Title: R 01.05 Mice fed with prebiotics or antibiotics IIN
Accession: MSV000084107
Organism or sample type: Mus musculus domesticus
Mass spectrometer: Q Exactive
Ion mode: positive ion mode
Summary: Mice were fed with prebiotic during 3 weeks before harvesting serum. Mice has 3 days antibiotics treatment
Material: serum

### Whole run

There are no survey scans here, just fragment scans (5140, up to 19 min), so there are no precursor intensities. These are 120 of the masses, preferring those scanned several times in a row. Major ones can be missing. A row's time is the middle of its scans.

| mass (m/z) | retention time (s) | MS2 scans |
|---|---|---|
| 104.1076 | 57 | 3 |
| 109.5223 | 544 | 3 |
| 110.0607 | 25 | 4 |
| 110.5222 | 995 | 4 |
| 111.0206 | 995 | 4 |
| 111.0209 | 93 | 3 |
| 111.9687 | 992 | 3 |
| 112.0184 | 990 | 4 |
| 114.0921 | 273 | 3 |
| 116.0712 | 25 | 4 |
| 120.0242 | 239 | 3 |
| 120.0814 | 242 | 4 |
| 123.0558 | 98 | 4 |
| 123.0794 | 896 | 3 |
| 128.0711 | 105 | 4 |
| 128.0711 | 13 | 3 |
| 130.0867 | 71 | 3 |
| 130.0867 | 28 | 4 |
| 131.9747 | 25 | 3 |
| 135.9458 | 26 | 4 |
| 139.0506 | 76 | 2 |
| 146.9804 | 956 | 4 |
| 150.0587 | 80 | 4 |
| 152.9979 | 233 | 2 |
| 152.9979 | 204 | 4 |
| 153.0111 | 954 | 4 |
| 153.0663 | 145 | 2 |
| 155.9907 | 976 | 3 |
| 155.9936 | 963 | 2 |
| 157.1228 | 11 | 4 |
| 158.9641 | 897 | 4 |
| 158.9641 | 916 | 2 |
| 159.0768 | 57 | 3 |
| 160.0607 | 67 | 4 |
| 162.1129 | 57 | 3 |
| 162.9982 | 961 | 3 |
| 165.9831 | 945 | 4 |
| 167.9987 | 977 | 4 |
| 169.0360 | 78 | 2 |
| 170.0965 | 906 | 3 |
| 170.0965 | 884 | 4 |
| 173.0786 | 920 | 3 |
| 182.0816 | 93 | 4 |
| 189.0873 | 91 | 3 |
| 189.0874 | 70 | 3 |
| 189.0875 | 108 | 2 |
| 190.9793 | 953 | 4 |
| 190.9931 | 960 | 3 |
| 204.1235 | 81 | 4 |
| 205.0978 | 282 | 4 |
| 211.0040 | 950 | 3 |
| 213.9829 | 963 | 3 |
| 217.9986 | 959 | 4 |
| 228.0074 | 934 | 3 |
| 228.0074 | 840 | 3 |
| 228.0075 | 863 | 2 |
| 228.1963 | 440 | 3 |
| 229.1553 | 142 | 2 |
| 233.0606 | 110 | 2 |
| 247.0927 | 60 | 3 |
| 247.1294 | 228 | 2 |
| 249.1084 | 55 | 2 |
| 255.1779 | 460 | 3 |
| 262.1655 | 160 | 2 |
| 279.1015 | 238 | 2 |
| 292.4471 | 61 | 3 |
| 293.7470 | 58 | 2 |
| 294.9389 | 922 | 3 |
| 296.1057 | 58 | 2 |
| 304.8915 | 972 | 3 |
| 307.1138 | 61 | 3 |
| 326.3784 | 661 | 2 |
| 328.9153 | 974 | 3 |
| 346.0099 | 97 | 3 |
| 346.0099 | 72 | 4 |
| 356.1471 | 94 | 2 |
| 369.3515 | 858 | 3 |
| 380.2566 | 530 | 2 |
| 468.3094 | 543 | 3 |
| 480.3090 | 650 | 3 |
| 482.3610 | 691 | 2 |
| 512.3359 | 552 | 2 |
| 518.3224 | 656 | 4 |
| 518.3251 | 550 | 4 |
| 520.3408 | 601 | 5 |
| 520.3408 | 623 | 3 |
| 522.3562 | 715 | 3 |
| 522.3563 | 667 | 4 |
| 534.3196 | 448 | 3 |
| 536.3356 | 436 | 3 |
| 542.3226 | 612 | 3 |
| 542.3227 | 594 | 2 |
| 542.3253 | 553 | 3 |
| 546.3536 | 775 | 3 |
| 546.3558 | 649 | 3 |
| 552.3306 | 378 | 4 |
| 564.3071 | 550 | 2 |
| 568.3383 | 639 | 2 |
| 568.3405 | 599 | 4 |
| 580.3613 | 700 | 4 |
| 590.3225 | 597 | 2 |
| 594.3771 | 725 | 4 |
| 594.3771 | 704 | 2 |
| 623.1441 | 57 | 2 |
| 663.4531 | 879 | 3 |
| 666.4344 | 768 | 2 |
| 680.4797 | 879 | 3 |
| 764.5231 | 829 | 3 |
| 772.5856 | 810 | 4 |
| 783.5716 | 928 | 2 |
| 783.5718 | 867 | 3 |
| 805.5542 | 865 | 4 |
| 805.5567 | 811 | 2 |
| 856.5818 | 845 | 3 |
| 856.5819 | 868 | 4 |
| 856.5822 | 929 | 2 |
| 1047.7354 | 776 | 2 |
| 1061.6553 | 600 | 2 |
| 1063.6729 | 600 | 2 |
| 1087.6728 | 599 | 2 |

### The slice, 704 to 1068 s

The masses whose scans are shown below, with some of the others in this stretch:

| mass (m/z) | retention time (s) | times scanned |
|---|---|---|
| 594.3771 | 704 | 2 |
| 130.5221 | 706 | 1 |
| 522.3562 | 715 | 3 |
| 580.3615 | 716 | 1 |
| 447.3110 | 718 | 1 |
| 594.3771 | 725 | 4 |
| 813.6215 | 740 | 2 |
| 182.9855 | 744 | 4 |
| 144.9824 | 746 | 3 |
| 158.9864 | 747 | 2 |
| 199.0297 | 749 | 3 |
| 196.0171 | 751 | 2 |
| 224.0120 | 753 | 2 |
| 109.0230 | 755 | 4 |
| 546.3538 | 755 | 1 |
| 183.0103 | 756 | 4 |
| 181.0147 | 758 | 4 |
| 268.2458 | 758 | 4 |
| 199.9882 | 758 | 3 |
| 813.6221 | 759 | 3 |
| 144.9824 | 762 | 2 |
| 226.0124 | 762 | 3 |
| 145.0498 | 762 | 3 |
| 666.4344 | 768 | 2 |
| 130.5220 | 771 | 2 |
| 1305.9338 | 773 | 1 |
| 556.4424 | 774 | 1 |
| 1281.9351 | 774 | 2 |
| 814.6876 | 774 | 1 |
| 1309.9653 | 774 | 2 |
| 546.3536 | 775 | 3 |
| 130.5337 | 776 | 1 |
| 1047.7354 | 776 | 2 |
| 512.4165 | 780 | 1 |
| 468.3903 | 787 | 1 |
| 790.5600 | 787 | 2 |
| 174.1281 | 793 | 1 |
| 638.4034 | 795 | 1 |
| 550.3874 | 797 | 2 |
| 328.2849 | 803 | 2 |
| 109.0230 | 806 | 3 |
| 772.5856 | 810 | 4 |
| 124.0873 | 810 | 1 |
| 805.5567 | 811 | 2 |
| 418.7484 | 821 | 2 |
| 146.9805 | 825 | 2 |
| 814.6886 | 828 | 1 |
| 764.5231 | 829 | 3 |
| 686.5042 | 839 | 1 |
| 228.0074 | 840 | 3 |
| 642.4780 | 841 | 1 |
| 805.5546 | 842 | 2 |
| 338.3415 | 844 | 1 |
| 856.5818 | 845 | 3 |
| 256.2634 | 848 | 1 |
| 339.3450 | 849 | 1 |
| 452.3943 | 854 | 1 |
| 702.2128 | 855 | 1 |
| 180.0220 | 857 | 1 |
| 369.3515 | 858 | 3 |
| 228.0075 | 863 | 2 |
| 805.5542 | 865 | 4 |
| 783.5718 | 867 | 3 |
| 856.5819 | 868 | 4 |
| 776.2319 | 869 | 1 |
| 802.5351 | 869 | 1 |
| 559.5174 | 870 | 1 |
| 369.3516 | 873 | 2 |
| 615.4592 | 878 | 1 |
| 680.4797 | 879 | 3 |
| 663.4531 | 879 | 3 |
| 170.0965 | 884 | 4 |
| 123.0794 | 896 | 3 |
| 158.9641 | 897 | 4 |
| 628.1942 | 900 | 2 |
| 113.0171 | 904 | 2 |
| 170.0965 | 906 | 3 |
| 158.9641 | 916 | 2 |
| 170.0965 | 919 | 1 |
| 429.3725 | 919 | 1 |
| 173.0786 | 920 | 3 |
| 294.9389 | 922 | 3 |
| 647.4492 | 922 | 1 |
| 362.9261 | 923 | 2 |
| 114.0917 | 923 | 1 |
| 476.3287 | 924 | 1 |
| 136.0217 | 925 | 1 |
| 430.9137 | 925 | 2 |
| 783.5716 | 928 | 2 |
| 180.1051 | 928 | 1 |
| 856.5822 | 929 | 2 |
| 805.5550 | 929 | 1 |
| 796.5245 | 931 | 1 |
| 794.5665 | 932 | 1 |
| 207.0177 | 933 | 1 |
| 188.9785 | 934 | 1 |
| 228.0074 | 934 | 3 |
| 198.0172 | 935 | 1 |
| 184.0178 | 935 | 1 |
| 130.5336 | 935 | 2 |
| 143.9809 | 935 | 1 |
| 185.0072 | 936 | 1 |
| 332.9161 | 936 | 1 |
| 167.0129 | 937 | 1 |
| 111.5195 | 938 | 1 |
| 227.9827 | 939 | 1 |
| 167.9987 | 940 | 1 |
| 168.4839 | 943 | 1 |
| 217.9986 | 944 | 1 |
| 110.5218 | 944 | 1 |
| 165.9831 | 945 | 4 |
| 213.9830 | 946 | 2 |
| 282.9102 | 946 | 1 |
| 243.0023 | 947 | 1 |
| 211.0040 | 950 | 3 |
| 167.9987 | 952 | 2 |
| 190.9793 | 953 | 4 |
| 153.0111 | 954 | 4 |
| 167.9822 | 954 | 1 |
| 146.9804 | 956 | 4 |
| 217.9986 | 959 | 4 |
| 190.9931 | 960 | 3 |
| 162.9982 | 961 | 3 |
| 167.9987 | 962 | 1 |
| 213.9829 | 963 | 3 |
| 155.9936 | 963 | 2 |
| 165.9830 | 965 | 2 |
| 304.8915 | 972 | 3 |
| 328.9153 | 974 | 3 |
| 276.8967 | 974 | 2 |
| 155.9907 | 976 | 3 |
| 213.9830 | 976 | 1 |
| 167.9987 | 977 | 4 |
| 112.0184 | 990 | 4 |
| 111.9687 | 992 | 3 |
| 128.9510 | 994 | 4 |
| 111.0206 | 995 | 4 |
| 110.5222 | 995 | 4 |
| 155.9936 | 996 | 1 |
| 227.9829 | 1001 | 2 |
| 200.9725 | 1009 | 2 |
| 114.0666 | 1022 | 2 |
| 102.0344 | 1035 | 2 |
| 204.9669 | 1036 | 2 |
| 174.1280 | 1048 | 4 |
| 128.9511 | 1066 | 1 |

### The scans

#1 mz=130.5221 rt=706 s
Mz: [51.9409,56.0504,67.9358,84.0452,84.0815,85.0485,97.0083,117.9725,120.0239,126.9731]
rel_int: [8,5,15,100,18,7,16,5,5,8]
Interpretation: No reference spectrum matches. No formula scored well.

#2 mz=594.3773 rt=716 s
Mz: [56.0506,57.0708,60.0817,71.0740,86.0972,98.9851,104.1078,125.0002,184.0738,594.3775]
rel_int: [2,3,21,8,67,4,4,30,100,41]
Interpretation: Likely the lipid PC 21:1;O (C29H57NO9P, [M]+). Confidence 0.85.
Annotated peaks: 60.0817: C3H10N+ | 86.0972: C5H12N+ | 125.0002: C2H6O4P+ | 184.0738: C5H15NO4P+ | 594.3775: C29H57NO9P+ (precursor)

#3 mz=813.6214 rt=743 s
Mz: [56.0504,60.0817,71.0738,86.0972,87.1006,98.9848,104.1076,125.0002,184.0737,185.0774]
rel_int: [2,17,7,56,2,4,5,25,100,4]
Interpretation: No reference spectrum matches. No formula scored well. Fragments with one fitting formula: 86.0972 C5H12N+, 60.0817 C3H10N+.

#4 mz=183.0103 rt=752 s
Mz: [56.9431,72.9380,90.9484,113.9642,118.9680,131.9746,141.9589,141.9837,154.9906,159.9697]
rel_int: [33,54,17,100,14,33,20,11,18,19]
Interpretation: Likely inorganic or metal-containing ion. Confidence 0.80.

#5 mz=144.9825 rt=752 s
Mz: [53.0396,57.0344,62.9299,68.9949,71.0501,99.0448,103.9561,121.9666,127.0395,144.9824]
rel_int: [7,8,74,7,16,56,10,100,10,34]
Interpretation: Likely inorganic or metal-containing ion. A better scan would help confirm this. Confidence 0.78.

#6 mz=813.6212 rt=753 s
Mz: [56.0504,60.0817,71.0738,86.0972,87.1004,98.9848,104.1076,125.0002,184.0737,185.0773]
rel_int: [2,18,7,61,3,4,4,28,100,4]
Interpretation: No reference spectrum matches. No formula scored well. Fragments with one fitting formula: 86.0972 C5H12N+, 60.0817 C3H10N+.

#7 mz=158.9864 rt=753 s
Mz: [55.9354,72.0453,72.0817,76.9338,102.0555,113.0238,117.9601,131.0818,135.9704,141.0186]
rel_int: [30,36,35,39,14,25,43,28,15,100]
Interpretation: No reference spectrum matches. No formula scored well.

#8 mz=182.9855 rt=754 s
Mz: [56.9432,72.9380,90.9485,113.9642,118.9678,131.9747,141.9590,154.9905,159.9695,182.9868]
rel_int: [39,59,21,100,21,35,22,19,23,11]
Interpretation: Likely inorganic or metal-containing ion. Confidence 0.80.

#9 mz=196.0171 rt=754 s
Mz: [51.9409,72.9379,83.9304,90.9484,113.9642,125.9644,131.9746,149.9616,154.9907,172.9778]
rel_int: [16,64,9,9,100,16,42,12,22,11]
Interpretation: Likely inorganic or metal-containing ion. Confidence 0.80.

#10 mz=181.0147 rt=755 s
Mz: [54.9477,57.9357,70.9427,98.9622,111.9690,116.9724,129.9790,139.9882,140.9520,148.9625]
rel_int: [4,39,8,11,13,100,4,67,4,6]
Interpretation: Likely inorganic or metal-containing ion. Confidence 0.80.

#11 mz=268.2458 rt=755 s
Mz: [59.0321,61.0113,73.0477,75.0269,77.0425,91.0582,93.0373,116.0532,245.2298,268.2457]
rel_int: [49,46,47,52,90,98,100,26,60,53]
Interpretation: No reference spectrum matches. No formula scored well.

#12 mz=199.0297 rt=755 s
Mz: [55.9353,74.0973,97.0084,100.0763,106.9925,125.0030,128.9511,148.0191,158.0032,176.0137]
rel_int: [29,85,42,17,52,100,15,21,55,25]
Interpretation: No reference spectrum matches. No formula scored well.

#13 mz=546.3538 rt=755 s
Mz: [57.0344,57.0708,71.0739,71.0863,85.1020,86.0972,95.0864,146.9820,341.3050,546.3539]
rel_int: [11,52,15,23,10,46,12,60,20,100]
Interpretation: Likely formula C26H54NO7P ([M+Na]+, ion C26H54NNaO7P+). Confidence 0.97. Likely class: Glycerophospholipids.
Annotated peaks: 57.0344: C3H5O+ | 57.0708: C4H9+ | 71.0863: C5H11+ | 85.1020: C6H13+ | 86.0972: C5H12N+ | 95.0864: C7H11+ | 146.9820: C2H5NaO4P+ | 546.3539: C26H54NNaO7P+ (precursor)

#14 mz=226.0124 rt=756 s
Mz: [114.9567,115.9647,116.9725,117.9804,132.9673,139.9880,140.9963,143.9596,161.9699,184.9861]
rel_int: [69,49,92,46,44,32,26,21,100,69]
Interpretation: Likely inorganic or metal-containing ion. Confidence 0.80.

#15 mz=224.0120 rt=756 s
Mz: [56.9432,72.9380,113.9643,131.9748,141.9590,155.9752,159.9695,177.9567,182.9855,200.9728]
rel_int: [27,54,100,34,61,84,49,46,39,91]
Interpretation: Likely inorganic or metal-containing ion. Confidence 0.80.

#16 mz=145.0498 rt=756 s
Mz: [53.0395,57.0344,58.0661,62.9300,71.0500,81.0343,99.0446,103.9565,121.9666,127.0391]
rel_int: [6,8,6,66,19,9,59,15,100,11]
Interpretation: Ion formula C6H9O4+; adduct and structure open. Much of the strong signal is not assigned to this ion.

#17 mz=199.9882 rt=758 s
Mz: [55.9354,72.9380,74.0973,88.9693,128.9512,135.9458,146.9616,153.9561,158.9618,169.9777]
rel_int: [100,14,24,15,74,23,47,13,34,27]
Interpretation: Likely inorganic or metal-containing ion. Confidence 0.80.

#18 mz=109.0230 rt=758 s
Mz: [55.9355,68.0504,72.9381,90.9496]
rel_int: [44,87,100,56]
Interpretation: Likely inorganic or metal-containing ion. Confidence 0.80.

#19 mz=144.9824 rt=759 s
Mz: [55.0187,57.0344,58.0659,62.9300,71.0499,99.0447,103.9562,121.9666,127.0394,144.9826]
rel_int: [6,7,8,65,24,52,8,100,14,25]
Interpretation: Likely inorganic or metal-containing ion. A better scan would help confirm this. Confidence 0.78.

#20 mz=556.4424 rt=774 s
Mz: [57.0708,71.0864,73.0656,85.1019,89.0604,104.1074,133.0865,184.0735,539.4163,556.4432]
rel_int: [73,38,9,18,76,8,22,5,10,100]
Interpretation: Likely Octaethylene glycol monododecyl ether, CCCCCCCCCCCCOCCOCCOCCOCCOCCOCCOCCOCCO or a close isomer (C28H58O9, [M+NH4]+). Confidence 0.72. Likely class: Organooxygen compounds.
Annotated peaks: 57.0708: C4H9+ | 71.0864: C5H11+ | 73.0656: C4H9O+ | 85.1019: C6H13+ | 89.0604: C4H9O2+ | 133.0865: C6H13O3+ | 539.4163: C28H59O9+ (loss of NH3) | 556.4432: C28H62NO9+ (precursor)

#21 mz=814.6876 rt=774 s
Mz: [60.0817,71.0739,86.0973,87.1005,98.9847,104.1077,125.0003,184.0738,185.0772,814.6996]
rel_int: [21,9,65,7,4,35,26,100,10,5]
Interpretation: [M+H]+ of SM 42:2;O2, C47H93N2O6P. What was isolated is the M+1 isotope of that ion. Confidence 0.93.

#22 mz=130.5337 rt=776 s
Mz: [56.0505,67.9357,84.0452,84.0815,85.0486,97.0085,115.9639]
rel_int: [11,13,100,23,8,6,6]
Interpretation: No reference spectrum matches. No formula scored well.

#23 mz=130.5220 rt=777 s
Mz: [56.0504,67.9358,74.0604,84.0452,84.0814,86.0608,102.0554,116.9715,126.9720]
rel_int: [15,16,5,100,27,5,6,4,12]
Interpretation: Likely inorganic or metal-containing ion. A better scan would help confirm this. Confidence 0.78.

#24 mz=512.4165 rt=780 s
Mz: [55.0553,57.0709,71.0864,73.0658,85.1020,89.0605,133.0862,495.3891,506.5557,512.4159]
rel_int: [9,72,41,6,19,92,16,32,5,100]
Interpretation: [M+NH4]+ of C26H54O8; a weak lead is Dodecylheptaglycol, CCCCCCCCCCCCOCCOCCOCCOCCOCCOCCOCCO or something close to it. Confidence 0.52. Likely class: Organooxygen compounds.
Annotated peaks: 55.0553: C4H7+ | 57.0709: C4H9+ | 71.0864: C5H11+ | 73.0658: C4H9O+ | 85.1020: C6H13+ | 89.0605: C4H9O2+ | 133.0862: C6H13O3+ | 512.4159: C26H58NO8+ (precursor)

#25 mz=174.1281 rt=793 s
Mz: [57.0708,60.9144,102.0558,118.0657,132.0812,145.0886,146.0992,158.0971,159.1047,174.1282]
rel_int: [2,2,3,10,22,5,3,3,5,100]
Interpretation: Likely 2,2,4-Trimethyl-1,2-dihydroquinoline, CC1=CC(C)(C)Nc2ccccc21 or a close isomer (C12H15N, [M+H]+). Confidence 0.85. Likely class: Quinolines and derivatives.
Annotated peaks: 57.0708: C4H9+ | 118.0657: C8H8N+ (loss of C4H8) | 132.0812: C9H10N+ (loss of C3H6) | 145.0886: C10H11N+• | 158.0971: C11H12N+ (loss of CH4) | 159.1047: C11H13N+• | 174.1282: C12H16N+ (precursor)
Candidates for C12H15N [M+H]+, with the chance of each: 2,2,4-Trimethyl-1,2-dihydroquinoline, CC1=CC(C)(C)Nc2ccccc21 (0.45) | something else (0.55)

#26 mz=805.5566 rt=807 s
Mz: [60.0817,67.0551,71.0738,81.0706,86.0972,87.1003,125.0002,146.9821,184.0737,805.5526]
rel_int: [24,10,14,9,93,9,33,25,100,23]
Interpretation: Likely the lipid PC 38:7 (C46H78NO8P, [M+H]+). What was isolated is the M+1 isotope of that ion. Confidence 0.88.

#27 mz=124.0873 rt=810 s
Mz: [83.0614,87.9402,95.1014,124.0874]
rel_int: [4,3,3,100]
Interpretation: Best ion formula, uncertain: C6H10N3+.

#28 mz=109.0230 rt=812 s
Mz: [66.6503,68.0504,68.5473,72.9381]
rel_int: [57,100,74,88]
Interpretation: Likely inorganic or metal-containing ion. A better scan would help confirm this. Confidence 0.78.

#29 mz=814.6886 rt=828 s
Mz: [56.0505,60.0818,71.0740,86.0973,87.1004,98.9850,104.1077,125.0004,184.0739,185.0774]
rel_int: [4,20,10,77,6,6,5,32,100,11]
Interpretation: [M+H]+ of SM 42:2;O2, C47H93N2O6P. What was isolated is the M+1 isotope of that ion. Confidence 0.93.

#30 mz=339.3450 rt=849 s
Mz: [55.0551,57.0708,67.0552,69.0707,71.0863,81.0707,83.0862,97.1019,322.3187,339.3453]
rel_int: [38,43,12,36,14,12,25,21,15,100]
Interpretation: [M+H]+ of FA 22:1 amide, C22H43NO. What was isolated is the M+1 isotope of that ion. Confidence 0.91.

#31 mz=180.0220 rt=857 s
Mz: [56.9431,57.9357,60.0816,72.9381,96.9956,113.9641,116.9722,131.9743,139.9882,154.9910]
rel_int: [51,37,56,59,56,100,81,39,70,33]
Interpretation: Likely inorganic or metal-containing ion. Confidence 0.80.

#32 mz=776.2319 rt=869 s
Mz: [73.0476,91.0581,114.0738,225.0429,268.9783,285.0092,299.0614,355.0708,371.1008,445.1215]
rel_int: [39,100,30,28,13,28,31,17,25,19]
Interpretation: Likely siloxane background ion. Confidence 0.95.

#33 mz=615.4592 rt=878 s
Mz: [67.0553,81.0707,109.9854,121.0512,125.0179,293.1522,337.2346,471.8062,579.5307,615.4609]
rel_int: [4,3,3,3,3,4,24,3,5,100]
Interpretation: Best ion formula, uncertain: C36H64NaO6+. A better scan would help confirm this.

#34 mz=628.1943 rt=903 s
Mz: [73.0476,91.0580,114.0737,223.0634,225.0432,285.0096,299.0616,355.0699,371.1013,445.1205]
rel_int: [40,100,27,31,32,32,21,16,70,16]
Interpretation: Likely siloxane background ion. Confidence 0.95.

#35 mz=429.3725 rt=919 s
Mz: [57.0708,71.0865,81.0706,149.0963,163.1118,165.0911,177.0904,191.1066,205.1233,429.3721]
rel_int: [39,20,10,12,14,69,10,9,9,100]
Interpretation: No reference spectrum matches. No formula scored well. Fragments with one fitting formula: 81.0706 C6H9+, 71.0865 C5H11+, 57.0708 C4H9+.

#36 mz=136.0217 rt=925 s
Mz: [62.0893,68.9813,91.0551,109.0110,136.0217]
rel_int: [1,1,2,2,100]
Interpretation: Ion formula C7H6NS+; adduct and structure open.

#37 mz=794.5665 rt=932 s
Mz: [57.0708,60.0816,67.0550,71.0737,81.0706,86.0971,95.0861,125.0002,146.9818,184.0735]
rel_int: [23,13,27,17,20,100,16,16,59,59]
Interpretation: Likely formula C43H82NO8P ([M+Na]+, ion C43H82NNaO8P+). Confidence 0.82.
Annotated peaks: 57.0708: C4H9+ | 60.0816: C3H10N+ | 67.0550: C5H7+ | 81.0706: C6H9+ | 86.0971: C5H12N+ | 95.0861: C7H11+ | 146.9818: C2H5NaO4P+

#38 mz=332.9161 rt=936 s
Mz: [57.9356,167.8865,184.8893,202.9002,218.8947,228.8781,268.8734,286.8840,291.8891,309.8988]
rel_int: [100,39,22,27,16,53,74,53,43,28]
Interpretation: Likely inorganic or metal-containing ion. Confidence 0.80.

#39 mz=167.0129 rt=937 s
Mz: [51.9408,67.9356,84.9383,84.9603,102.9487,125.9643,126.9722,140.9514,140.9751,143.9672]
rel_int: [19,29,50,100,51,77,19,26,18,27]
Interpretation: Likely inorganic or metal-containing ion. A better scan would help confirm this. Confidence 0.78.

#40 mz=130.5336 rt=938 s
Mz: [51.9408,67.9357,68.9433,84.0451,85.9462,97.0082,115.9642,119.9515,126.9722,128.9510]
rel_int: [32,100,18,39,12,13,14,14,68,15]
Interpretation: Likely inorganic or metal-containing ion. Confidence 0.80.

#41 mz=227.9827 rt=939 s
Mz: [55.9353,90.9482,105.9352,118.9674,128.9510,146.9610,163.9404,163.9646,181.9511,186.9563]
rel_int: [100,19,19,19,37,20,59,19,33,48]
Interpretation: Likely inorganic or metal-containing ion. Confidence 0.80.

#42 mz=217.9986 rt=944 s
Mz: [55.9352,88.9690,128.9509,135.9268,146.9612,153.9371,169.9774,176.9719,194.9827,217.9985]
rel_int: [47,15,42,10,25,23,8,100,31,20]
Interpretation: Likely inorganic or metal-containing ion. Confidence 0.80.

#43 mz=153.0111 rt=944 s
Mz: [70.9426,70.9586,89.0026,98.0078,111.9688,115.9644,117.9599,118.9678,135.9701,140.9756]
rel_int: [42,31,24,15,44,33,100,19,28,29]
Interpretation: Likely inorganic or metal-containing ion. Confidence 0.80.

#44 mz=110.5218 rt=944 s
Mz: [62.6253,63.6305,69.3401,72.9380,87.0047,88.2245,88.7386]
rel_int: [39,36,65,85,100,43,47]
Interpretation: Likely inorganic or metal-containing ion. A better scan would help confirm this. Confidence 0.78.

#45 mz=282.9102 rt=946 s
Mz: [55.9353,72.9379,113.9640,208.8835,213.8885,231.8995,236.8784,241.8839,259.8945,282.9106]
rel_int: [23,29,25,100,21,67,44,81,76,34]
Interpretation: Likely inorganic or metal-containing ion. Confidence 0.80.

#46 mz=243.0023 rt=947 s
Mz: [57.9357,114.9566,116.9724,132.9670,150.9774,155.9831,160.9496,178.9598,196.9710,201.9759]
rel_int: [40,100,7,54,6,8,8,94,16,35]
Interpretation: Likely inorganic or metal-containing ion. Confidence 0.80.

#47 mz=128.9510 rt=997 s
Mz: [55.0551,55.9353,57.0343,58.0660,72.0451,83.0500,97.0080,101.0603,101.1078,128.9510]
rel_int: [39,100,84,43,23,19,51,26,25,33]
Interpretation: Best ion formula, uncertain: C2H3Cl2O2+. This spectrum alone may not be enough to confirm it. Much of the strong signal is not assigned to this ion.

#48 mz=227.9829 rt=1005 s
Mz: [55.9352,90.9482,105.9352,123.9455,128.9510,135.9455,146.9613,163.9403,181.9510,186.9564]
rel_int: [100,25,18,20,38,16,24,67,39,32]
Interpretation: Likely inorganic or metal-containing ion. Confidence 0.80.

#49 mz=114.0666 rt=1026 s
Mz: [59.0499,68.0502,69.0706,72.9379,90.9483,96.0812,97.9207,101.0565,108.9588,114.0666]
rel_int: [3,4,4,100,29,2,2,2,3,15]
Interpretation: Best ion formula, uncertain: C4H8N3O+. Much of the strong signal is not assigned to this ion.

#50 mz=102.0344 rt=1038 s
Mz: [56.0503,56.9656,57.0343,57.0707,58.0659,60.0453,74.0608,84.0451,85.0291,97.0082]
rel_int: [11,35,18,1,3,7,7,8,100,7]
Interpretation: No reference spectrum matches. No formula scored well.

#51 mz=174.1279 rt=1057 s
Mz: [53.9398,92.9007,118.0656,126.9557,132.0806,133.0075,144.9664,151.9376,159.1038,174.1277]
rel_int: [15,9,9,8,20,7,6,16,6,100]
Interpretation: Ion formula C12H16N+; adduct and structure open. A better scan would help confirm this.

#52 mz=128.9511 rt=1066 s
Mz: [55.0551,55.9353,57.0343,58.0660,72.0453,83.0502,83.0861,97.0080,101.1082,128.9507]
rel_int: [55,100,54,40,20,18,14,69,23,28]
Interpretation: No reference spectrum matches. No formula scored well.

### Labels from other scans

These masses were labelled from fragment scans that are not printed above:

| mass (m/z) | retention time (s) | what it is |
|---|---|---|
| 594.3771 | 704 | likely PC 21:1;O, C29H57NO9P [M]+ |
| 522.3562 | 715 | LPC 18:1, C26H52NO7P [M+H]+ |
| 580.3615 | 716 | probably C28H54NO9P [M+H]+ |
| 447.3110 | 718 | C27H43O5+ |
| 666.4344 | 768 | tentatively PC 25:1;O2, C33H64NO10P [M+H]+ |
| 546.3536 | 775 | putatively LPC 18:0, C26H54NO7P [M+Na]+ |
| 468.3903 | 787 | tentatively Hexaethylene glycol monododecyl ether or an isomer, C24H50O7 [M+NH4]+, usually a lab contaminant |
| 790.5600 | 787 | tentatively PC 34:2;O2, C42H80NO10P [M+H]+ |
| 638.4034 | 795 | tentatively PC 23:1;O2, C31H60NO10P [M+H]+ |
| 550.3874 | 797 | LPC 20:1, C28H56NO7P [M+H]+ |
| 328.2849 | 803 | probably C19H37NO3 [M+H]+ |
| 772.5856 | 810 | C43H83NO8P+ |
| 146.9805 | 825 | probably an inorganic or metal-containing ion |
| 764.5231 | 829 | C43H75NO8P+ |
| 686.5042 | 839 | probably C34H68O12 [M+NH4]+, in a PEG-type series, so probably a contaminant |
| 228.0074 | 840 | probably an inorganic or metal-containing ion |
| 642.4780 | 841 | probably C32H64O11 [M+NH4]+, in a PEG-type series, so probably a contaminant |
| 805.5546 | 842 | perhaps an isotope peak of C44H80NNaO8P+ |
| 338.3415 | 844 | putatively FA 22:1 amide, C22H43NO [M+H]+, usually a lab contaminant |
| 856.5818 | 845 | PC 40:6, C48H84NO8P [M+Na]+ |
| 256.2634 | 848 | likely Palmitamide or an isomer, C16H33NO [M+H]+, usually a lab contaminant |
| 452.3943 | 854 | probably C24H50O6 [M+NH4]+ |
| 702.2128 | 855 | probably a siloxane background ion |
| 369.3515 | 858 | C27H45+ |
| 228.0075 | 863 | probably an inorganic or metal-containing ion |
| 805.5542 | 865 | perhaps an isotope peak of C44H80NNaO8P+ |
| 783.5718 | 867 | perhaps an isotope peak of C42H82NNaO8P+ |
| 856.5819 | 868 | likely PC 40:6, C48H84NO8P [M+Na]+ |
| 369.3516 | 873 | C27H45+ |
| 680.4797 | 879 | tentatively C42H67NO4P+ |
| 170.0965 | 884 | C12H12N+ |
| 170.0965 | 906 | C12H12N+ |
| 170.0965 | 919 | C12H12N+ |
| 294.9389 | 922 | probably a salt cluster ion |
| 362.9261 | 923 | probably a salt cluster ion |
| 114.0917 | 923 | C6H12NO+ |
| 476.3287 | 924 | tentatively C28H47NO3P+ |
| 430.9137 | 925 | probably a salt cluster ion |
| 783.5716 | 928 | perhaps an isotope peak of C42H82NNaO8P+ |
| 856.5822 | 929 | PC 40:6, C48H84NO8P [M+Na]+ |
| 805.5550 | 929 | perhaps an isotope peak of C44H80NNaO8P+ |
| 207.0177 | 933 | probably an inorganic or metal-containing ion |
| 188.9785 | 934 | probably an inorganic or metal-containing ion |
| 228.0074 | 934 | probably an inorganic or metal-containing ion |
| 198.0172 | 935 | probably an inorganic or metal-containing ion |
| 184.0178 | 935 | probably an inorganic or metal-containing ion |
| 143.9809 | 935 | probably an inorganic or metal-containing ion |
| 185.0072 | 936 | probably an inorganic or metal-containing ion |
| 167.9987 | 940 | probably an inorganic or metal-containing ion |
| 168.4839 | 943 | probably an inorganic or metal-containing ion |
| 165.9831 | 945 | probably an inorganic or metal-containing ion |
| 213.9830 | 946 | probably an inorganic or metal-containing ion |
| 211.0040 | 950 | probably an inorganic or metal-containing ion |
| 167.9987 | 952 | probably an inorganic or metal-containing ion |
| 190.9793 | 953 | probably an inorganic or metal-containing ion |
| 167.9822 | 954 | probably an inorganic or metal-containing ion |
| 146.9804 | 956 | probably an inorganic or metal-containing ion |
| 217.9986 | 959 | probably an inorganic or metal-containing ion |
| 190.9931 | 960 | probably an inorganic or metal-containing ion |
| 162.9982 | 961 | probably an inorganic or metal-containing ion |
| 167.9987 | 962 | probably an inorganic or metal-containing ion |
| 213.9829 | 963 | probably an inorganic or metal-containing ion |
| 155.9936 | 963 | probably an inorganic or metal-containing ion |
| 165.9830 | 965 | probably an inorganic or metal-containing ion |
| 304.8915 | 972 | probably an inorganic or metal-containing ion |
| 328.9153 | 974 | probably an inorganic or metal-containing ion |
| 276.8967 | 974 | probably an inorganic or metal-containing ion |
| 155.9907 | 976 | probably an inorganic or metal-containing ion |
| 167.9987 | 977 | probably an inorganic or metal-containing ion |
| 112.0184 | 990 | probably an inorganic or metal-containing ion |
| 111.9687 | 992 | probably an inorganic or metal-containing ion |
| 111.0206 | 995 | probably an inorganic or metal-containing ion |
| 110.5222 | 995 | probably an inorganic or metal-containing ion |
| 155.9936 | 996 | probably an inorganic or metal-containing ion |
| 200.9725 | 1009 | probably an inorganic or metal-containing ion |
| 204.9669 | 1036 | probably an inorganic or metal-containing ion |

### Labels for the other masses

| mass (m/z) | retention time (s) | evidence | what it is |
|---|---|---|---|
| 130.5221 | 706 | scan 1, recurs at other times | not assigned (perhaps background, or a peak's tail) |
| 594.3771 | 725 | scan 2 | likely PC 21:1;O, C29H57NO9P [M]+ |
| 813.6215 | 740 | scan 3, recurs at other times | not assigned (perhaps background, or a peak's tail) |
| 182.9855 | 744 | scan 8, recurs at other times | probably an inorganic or metal-containing ion (perhaps background, or a peak's tail) |
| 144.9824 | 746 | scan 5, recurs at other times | probably an inorganic or metal-containing ion (perhaps background, or a peak's tail) |
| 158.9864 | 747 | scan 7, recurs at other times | not assigned (perhaps background, or a peak's tail) |
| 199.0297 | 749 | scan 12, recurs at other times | not assigned (perhaps background, or a peak's tail) |
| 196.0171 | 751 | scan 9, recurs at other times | probably an inorganic or metal-containing ion (perhaps background, or a peak's tail) |
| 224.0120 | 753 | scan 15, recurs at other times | probably an inorganic or metal-containing ion (perhaps background, or a peak's tail) |
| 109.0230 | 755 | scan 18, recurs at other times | probably an inorganic or metal-containing ion (perhaps background, or a peak's tail) |
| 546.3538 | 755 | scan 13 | probably C26H54NO7P [M+Na]+ |
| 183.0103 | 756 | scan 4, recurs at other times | probably an inorganic or metal-containing ion (perhaps background, or a peak's tail) |
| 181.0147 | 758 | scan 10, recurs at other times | probably an inorganic or metal-containing ion (perhaps background, or a peak's tail) |
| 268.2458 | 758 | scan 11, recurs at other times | not assigned (perhaps background, or a peak's tail) |
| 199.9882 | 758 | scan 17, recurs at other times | probably an inorganic or metal-containing ion (perhaps background, or a peak's tail) |
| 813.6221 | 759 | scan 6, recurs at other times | not assigned (perhaps background, or a peak's tail) |
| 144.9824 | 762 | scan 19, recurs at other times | probably an inorganic or metal-containing ion (perhaps background, or a peak's tail) |
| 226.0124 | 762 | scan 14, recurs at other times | probably an inorganic or metal-containing ion (perhaps background, or a peak's tail) |
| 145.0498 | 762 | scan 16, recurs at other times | probably C6H9O4+ (the spectrum may be mixed) (perhaps background, or a peak's tail) |
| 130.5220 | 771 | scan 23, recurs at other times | probably an inorganic or metal-containing ion (perhaps background, or a peak's tail) |
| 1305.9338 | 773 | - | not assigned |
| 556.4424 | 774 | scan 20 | likely Octaethylene glycol monododecyl ether or an isomer, C28H58O9 [M+NH4]+, usually a lab contaminant |
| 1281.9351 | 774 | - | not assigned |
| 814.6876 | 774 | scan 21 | perhaps an isotope peak of C47H94N2O6P+ |
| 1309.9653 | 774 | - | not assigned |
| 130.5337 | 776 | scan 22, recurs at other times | not assigned (perhaps background, or a peak's tail) |
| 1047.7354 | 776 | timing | probably [2M+H]+ of the molecule that gives 546.3536 (putatively LPC 18:0) |
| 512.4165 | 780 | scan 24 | tentatively Dodecylheptaglycol or an isomer, C26H54O8 [M+NH4]+, usually a lab contaminant |
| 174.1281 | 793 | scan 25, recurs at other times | likely 2,2,4-Trimethyl-1,2-dihydroquinoline or an isomer, C12H15N [M+H]+, usually a lab contaminant (perhaps background, or a peak's tail) |
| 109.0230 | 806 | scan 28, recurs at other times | probably an inorganic or metal-containing ion (perhaps background, or a peak's tail) |
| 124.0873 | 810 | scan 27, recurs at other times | tentatively C6H10N3+ (perhaps background, or a peak's tail) |
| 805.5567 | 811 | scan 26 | perhaps an isotope peak of C46H79NO8P+ |
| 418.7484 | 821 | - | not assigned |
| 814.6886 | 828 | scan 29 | perhaps an isotope peak of C47H94N2O6P+ |
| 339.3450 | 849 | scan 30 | perhaps an isotope peak of C22H44NO+ |
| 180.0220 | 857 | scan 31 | probably an inorganic or metal-containing ion |
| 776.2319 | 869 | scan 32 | probably a siloxane background ion |
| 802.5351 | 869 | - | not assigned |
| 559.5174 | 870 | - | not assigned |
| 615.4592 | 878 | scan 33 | tentatively C36H64NaO6+ |
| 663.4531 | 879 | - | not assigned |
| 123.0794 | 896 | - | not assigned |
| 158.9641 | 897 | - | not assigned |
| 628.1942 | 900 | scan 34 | probably a siloxane background ion |
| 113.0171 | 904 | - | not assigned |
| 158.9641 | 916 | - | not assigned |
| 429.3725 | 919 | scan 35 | not assigned |
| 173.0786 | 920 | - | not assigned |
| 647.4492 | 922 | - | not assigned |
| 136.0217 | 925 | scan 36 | probably C7H6NS+ |
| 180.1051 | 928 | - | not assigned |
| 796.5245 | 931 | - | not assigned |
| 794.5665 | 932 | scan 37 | probably C43H82NO8P [M+Na]+ |
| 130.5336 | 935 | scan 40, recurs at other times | probably an inorganic or metal-containing ion (perhaps background, or a peak's tail) |
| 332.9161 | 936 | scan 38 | probably an inorganic or metal-containing ion |
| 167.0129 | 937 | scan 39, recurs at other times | probably an inorganic or metal-containing ion (perhaps background, or a peak's tail) |
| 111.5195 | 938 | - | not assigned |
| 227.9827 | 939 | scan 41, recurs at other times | probably an inorganic or metal-containing ion (perhaps background, or a peak's tail) |
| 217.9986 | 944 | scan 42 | probably an inorganic or metal-containing ion |
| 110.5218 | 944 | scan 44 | probably an inorganic or metal-containing ion |
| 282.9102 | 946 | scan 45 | probably an inorganic or metal-containing ion |
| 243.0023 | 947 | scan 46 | probably an inorganic or metal-containing ion |
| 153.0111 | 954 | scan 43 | probably an inorganic or metal-containing ion |
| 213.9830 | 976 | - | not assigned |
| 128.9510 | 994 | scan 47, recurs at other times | tentatively C2H3Cl2O2+ (the spectrum may be mixed) (perhaps background, or a peak's tail) |
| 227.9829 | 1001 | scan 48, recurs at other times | probably an inorganic or metal-containing ion (perhaps background, or a peak's tail) |
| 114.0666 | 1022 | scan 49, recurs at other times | tentatively C4H8N3O+ (the spectrum may be mixed) (perhaps background, or a peak's tail) |
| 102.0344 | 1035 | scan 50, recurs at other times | not assigned (perhaps background, or a peak's tail) |
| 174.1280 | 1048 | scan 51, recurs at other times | probably C12H16N+ (perhaps background, or a peak's tail) |
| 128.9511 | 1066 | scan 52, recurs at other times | not assigned (perhaps background, or a peak's tail) |

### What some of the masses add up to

- At 775 s, 2 masses probably come from one molecule, putatively LPC 18:0 (C26H54NO7P): 546.3536 [M+Na]+ and 1047.7354 [2M+H]+.